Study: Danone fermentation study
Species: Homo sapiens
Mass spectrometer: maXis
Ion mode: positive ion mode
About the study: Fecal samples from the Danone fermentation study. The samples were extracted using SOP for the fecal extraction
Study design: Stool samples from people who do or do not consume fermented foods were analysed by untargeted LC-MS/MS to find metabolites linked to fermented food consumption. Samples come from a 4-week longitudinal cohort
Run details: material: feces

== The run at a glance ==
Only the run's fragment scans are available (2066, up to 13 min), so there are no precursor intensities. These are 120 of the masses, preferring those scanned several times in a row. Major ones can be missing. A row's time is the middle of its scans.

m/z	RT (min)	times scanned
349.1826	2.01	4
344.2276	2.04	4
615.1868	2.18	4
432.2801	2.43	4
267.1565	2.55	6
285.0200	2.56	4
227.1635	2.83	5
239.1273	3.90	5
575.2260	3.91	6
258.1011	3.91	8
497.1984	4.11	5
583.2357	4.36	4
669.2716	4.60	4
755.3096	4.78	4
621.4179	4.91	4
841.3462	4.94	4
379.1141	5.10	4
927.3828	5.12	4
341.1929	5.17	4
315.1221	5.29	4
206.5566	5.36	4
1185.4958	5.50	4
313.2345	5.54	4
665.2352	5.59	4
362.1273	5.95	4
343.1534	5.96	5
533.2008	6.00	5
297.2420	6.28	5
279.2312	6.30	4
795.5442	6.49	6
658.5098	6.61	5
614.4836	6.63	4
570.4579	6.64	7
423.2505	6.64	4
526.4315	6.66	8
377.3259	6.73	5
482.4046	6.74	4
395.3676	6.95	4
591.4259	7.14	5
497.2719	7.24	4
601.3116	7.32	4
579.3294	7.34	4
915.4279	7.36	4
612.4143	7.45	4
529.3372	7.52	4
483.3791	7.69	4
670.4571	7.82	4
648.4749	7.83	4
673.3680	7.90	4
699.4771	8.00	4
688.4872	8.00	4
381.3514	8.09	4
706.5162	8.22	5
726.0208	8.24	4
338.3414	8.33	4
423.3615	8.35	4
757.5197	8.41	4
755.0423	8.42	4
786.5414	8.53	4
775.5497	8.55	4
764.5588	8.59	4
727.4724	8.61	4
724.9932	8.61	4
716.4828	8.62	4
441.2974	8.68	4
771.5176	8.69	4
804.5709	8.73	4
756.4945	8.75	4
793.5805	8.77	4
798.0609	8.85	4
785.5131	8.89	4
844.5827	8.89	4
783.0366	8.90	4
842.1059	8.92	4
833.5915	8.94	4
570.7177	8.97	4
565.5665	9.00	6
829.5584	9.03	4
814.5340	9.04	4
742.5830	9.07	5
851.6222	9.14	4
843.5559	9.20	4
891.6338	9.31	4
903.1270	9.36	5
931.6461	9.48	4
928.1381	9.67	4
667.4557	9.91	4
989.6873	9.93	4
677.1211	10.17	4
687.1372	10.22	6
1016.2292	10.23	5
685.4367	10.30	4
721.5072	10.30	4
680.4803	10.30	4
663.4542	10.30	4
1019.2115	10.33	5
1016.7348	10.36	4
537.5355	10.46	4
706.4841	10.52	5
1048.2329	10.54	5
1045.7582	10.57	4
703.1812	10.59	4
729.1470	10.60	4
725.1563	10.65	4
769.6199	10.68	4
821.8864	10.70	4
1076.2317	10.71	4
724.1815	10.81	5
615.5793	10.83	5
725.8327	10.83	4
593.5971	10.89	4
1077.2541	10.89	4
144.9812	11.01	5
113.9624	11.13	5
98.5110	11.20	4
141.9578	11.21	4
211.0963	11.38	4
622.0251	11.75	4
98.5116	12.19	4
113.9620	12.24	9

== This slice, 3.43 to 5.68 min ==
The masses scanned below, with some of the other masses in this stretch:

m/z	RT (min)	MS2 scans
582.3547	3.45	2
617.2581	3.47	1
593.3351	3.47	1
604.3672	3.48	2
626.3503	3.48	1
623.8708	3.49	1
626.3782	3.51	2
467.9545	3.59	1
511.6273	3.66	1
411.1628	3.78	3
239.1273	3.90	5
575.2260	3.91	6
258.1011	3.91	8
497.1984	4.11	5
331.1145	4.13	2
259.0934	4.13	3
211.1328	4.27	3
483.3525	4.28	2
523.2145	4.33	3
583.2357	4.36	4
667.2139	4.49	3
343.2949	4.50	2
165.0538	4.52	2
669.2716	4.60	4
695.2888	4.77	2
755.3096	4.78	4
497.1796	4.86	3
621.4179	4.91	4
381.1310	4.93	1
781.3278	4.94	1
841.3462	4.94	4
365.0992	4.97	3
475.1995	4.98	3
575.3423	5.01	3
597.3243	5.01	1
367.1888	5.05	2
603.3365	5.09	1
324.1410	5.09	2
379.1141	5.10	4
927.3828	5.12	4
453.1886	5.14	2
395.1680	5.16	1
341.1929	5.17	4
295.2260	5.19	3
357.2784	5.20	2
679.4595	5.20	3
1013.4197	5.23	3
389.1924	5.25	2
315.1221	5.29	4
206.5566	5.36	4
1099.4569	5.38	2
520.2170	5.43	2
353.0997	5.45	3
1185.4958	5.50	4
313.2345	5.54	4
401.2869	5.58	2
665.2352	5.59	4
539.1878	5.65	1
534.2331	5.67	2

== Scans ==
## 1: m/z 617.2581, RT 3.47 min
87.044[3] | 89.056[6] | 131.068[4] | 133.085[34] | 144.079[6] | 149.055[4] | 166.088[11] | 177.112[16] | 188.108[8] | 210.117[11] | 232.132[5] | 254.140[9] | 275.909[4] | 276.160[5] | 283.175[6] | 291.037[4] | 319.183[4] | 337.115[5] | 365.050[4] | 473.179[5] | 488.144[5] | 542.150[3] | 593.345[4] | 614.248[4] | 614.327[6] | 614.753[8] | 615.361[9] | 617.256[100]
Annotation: Tentative composition C30H42NaO12+. This scan alone may not settle the call.

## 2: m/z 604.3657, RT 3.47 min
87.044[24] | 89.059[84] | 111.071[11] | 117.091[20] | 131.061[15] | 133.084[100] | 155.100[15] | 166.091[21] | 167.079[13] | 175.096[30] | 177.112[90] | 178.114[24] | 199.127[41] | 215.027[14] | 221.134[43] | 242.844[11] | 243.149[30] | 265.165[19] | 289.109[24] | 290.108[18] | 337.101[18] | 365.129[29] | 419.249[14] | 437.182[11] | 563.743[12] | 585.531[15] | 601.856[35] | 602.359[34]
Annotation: Ion formula C30H54NO11+; adduct and structure open. This scan alone may not settle the call.

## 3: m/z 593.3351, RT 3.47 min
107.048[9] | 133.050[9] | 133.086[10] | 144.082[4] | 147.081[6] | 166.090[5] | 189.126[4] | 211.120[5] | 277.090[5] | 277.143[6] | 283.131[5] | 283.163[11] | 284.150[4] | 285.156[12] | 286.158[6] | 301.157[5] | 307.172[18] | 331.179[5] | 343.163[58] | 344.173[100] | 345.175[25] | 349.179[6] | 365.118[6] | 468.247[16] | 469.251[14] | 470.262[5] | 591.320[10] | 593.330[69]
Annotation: Ion C33H45N4O6+, likely [M+H]+ of C33H44N4O6; structure open. Confidence 0.78. Likely class: Tetrapyrroles and derivatives. This scan alone may not settle the call.
Fragment ions:
- 593.330 C33H45N4O6+ (precursor)
- 470.262 C26H36N3O5+ (loss of C7H9NO)
- 468.247 C26H34N3O5+ (loss of C7H11NO)
- 349.179 C23H25O3+
- 344.173 C19H24N2O4+•
- 343.163 C19H23N2O4+
- 331.179 C22H23N2O+
- 285.156 C12H21N4O4+
- 284.150 C14H22NO5+
- 283.163 C14H23N2O4+
- 147.081 C10H11O+
- 133.050 C6H5N4+
Ranked candidates for C33H44N4O6 [M+H]+:
- CCC1=C(C)C(=O)NC1CC1=NC(=Cc2[nH]c(CC3NC(=O)C(CC)C3C)c(C)c2CCC(=O)O)C(CCC(=O)O)=C1C (in silico) (0.10)
- CCC=C(C)C(Cc1[nH]c(C=C2N=C(CC3NC(=O)C(C)=C3CC)C(C)=C2CCC(=O)O)c(CCC(=O)O)c1C)NC=O (0.03)
- other (0.87)

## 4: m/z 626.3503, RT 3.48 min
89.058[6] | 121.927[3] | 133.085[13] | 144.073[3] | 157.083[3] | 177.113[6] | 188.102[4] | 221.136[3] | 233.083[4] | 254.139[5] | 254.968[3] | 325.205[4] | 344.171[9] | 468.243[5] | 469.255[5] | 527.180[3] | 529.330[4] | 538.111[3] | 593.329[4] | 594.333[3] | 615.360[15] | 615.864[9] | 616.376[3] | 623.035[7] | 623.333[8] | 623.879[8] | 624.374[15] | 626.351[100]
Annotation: Ion formula C30H53NNaO11+; adduct and structure open. This ion alone may not settle the call.

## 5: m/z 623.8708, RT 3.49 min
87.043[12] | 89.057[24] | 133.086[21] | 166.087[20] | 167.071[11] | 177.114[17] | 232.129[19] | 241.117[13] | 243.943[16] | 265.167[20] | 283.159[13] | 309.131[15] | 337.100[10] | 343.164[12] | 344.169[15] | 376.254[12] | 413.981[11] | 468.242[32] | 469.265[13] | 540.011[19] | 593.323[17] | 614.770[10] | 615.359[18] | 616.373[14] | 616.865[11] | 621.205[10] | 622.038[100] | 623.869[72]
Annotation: By mass alone: 167.071 C9H11O3+, 166.087 C9H12NO2+, 87.043 C4H7O2+.

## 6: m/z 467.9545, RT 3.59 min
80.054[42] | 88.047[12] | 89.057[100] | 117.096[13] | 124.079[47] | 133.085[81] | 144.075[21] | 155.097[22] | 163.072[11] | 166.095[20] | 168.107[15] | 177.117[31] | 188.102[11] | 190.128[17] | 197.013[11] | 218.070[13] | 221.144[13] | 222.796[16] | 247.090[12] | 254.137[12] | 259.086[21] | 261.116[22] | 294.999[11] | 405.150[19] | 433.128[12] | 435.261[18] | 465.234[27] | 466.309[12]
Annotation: Unassigned.

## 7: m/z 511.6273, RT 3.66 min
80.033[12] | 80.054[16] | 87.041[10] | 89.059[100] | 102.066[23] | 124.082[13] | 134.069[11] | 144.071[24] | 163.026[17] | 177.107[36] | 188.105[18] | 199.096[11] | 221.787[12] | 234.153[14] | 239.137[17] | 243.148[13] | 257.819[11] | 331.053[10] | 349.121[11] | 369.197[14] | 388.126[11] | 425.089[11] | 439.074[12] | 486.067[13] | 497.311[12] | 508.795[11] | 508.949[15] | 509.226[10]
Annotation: By mass alone: 102.066 C3H8N3O+, 89.059 C4H9O2+.

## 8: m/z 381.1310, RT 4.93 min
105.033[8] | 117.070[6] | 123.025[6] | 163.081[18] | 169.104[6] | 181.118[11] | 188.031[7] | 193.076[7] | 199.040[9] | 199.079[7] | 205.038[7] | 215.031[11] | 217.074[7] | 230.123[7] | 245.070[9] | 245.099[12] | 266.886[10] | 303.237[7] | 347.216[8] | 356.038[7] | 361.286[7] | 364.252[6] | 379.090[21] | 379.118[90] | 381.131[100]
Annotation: Tentative composition C20H22NaO6+. This scan alone may not settle the call.

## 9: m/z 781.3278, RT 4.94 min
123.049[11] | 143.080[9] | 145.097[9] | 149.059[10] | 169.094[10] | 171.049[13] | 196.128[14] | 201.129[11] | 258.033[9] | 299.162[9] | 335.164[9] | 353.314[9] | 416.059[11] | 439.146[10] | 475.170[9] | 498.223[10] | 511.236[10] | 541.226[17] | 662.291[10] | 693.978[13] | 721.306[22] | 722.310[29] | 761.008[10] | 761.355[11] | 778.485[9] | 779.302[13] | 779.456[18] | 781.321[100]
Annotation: Tentative composition C36H54NaO17+. This scan alone may not settle the call.

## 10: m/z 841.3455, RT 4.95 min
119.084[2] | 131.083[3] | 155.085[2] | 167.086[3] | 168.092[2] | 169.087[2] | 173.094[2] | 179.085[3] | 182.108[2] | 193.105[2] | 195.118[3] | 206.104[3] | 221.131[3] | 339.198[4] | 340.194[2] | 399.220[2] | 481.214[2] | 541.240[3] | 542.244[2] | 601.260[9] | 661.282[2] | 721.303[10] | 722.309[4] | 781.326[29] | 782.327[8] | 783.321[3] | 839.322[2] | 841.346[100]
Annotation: Tentative composition C38H58NaO19+. This scan alone may not settle the call. Confidence 0.81.
Fragment ions:
- 841.346 C38H58NaO19+ (precursor)
- 661.282 C32H46NaO13+ (loss of C6H12O6)
- 601.260 C30H42NaO11+
- 541.240 C28H38NaO9+
- 481.214 C17H37O15+
- 399.220 C17H35O10+
- 221.131 C17H17+
- 179.085 C14H11+
- 173.094 C10H14NaO+
- 155.085 C12H11+

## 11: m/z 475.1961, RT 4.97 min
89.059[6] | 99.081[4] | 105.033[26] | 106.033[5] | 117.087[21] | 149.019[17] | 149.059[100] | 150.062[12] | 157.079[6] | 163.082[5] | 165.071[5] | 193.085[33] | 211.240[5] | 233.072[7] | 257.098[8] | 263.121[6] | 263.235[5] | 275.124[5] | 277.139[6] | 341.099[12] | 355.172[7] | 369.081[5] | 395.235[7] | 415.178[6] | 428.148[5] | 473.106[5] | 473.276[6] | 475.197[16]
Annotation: Tentative composition C25H31O9+. This scan alone may not settle the call. Confidence 0.71.
Fragment ions:
- 475.197 C25H31O9+ (precursor)
- 193.085 C11H13O3+
- 149.059 C9H9O2+
- 105.033 C7H5O+
- 89.059 C4H9O2+

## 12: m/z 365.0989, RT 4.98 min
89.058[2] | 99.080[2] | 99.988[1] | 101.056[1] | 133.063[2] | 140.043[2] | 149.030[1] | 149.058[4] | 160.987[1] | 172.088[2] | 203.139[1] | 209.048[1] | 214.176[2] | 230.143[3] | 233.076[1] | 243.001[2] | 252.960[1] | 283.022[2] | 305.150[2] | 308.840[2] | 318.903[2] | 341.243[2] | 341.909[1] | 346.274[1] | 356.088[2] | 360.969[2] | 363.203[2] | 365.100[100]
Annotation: Tentative composition C19H18NaO6+.

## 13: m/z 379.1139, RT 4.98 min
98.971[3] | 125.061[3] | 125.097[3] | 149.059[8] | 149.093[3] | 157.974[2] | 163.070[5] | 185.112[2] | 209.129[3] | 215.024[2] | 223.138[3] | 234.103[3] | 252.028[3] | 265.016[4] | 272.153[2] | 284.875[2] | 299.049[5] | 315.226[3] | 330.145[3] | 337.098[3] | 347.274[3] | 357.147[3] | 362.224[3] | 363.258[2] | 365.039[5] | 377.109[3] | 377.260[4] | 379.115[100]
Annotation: Tentative composition C20H20NaO6+. This scan alone may not settle the call.

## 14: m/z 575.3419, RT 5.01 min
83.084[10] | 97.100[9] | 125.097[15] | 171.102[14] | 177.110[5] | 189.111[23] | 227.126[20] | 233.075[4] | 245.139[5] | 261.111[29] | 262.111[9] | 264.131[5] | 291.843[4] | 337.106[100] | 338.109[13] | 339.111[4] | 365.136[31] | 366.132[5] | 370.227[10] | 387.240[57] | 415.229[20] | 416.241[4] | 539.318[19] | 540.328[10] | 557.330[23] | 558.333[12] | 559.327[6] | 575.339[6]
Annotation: Tentative composition C29H51O11+. This scan alone may not settle the call.

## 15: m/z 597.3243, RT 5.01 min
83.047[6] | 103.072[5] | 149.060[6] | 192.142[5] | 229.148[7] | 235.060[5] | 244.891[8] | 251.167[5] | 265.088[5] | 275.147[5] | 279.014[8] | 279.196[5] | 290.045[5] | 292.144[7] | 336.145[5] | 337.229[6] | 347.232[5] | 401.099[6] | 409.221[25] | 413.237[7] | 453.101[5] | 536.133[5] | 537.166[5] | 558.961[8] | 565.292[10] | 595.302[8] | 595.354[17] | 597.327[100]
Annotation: Ion formula C29H50NaO11+; adduct and structure open. This scan alone may not settle the call.

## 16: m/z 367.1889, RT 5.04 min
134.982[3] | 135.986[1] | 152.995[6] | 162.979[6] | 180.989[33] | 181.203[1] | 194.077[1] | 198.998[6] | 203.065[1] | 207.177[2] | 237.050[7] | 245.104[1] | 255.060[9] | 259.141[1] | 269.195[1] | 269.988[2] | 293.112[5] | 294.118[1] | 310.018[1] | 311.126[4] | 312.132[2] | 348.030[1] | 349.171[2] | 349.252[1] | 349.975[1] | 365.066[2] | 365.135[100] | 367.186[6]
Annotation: Tentative composition C16H32O7P+. This scan alone may not settle the call. Much of the strong signal is not assigned to this ion.

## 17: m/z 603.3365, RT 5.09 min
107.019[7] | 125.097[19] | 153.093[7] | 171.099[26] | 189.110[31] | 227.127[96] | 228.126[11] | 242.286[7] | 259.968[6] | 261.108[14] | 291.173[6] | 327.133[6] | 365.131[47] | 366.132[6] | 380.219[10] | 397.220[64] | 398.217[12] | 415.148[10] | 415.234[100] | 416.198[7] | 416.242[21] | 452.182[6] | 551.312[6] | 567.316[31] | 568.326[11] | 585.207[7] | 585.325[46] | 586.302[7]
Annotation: Tentative composition C30H51O12+.
Fragment ions:
- 585.325 C30H49O11+ (loss of H2O)
- 568.326 C30H48O10+•
- 567.316 C30H47O10+ (loss of 2 H2O)
- 416.242 C21H36O8+•
- 415.234 C21H35O8+ (loss of C9H16O4)
- 397.220 C21H33O7+
- 380.219 C21H32O6+•
- 291.173 C21H23O+
- 227.127 C12H19O4+
- 125.097 C8H13O+

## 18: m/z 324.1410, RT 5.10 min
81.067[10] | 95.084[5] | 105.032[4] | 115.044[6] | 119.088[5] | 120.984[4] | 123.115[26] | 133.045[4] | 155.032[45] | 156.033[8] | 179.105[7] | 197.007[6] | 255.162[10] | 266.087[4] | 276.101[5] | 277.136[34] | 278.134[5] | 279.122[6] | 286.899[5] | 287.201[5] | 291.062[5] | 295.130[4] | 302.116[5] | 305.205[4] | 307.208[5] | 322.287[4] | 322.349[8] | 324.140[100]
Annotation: Tentative composition C14H23NNaO6+. This scan alone may not settle the call.

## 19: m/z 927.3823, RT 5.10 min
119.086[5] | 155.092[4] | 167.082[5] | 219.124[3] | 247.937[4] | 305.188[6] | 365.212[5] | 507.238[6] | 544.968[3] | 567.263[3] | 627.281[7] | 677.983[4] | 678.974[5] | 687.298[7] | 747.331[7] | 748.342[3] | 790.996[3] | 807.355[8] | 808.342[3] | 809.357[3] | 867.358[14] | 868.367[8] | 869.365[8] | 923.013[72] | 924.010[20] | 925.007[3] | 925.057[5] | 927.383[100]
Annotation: Losses from the precursor: C2H4O2 to 867.358. By mass alone: 119.086 C9H11+.

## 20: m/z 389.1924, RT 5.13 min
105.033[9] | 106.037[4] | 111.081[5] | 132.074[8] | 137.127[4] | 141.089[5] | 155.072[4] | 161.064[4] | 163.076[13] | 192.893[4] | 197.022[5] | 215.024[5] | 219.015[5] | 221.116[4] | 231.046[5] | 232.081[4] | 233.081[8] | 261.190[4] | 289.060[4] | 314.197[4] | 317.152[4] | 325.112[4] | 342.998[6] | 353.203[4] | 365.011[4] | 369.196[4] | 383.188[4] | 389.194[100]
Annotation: Tentative composition C20H30NaO6+. This scan alone may not settle the call.

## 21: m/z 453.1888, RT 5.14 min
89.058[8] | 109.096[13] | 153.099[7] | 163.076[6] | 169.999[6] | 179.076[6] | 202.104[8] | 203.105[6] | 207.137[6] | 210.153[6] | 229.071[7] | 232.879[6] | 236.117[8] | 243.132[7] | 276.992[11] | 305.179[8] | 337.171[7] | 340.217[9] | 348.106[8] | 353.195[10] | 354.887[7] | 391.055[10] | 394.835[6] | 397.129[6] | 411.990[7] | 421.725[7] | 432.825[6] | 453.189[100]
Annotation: Tentative composition C24H30NaO7+. This ion alone may not settle the call.

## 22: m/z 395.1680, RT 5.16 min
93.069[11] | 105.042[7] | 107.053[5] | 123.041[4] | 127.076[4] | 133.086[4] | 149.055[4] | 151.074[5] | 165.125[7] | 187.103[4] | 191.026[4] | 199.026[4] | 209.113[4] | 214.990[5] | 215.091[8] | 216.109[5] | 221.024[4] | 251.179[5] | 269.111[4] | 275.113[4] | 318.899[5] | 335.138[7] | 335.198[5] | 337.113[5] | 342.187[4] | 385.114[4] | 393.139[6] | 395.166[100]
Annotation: Tentative composition C18H28NaO8+. This scan alone may not settle the call.

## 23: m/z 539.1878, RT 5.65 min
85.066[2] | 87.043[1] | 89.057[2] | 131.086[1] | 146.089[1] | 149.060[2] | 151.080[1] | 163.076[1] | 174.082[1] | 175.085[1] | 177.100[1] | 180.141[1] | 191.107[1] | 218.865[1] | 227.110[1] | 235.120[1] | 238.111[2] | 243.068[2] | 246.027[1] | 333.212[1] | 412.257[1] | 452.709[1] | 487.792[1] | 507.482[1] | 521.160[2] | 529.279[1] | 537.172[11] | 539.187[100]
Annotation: Ion formula C27H32NaO10+; adduct and structure open. This ion alone may not settle the call.

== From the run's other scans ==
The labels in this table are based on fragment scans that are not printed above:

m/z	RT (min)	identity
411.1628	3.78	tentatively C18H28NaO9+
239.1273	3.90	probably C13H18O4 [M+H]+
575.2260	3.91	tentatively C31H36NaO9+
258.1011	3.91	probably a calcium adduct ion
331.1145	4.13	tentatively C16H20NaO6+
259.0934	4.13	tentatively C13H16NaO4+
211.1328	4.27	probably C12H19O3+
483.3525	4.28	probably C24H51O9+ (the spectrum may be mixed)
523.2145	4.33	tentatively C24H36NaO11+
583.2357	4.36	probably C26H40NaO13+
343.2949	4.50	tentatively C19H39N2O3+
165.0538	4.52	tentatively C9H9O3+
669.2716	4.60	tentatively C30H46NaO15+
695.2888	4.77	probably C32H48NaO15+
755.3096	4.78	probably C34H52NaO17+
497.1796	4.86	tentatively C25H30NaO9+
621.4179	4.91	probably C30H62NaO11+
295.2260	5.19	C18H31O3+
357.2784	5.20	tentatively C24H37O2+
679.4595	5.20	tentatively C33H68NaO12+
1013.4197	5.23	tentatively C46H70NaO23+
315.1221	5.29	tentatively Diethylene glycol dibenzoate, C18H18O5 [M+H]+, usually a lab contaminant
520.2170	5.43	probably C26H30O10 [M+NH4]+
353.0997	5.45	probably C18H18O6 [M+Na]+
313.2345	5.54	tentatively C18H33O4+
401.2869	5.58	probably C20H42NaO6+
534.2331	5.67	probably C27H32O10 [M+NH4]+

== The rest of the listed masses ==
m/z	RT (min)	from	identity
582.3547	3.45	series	likely a PEG-type polymer or detergent, one of a series with steps of C2H4O
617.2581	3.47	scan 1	tentatively C30H42NaO12+
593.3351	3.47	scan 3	probably C33H44N4O6 [M+H]+
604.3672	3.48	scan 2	probably C30H54NO11+, in a PEG-type series, so probably a contaminant
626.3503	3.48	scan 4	probably C30H53NNaO11+, in a PEG-type series, so probably a contaminant
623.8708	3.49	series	likely a PEG-type polymer or detergent, one of a series with steps of C2H4O
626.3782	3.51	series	likely a PEG-type polymer or detergent, one of a series with steps of C2H4O
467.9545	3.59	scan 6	not assigned
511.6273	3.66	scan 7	not assigned
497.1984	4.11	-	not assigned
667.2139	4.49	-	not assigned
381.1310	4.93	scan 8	tentatively C20H22NaO6+
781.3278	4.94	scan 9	tentatively C36H54NaO17+
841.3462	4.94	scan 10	tentatively C38H58NaO19+
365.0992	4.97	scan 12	tentatively C19H18NaO6+
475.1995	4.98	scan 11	tentatively C25H31O9+
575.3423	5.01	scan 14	tentatively C29H51O11+
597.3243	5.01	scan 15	probably C29H50NaO11+
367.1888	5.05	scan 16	tentatively C16H32O7P+ (the spectrum may be mixed)
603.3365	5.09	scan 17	tentatively C30H51O12+
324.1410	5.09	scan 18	tentatively C14H23NNaO6+
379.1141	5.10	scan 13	tentatively C20H20NaO6+
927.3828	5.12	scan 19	not assigned
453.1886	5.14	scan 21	tentatively C24H30NaO7+
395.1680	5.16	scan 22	tentatively C18H28NaO8+
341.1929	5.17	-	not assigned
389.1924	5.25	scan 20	tentatively C20H30NaO6+
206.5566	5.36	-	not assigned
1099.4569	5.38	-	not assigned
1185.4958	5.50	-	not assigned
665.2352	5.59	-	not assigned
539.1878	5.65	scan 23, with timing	probably [M+Na]+ of the molecule that gives 534.2331 (C27H32O10)

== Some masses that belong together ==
- At 5.67 min, 2 masses probably come from one molecule, C27H32O10: 534.2331 [M+NH4]+ and 539.1878 [M+Na]+.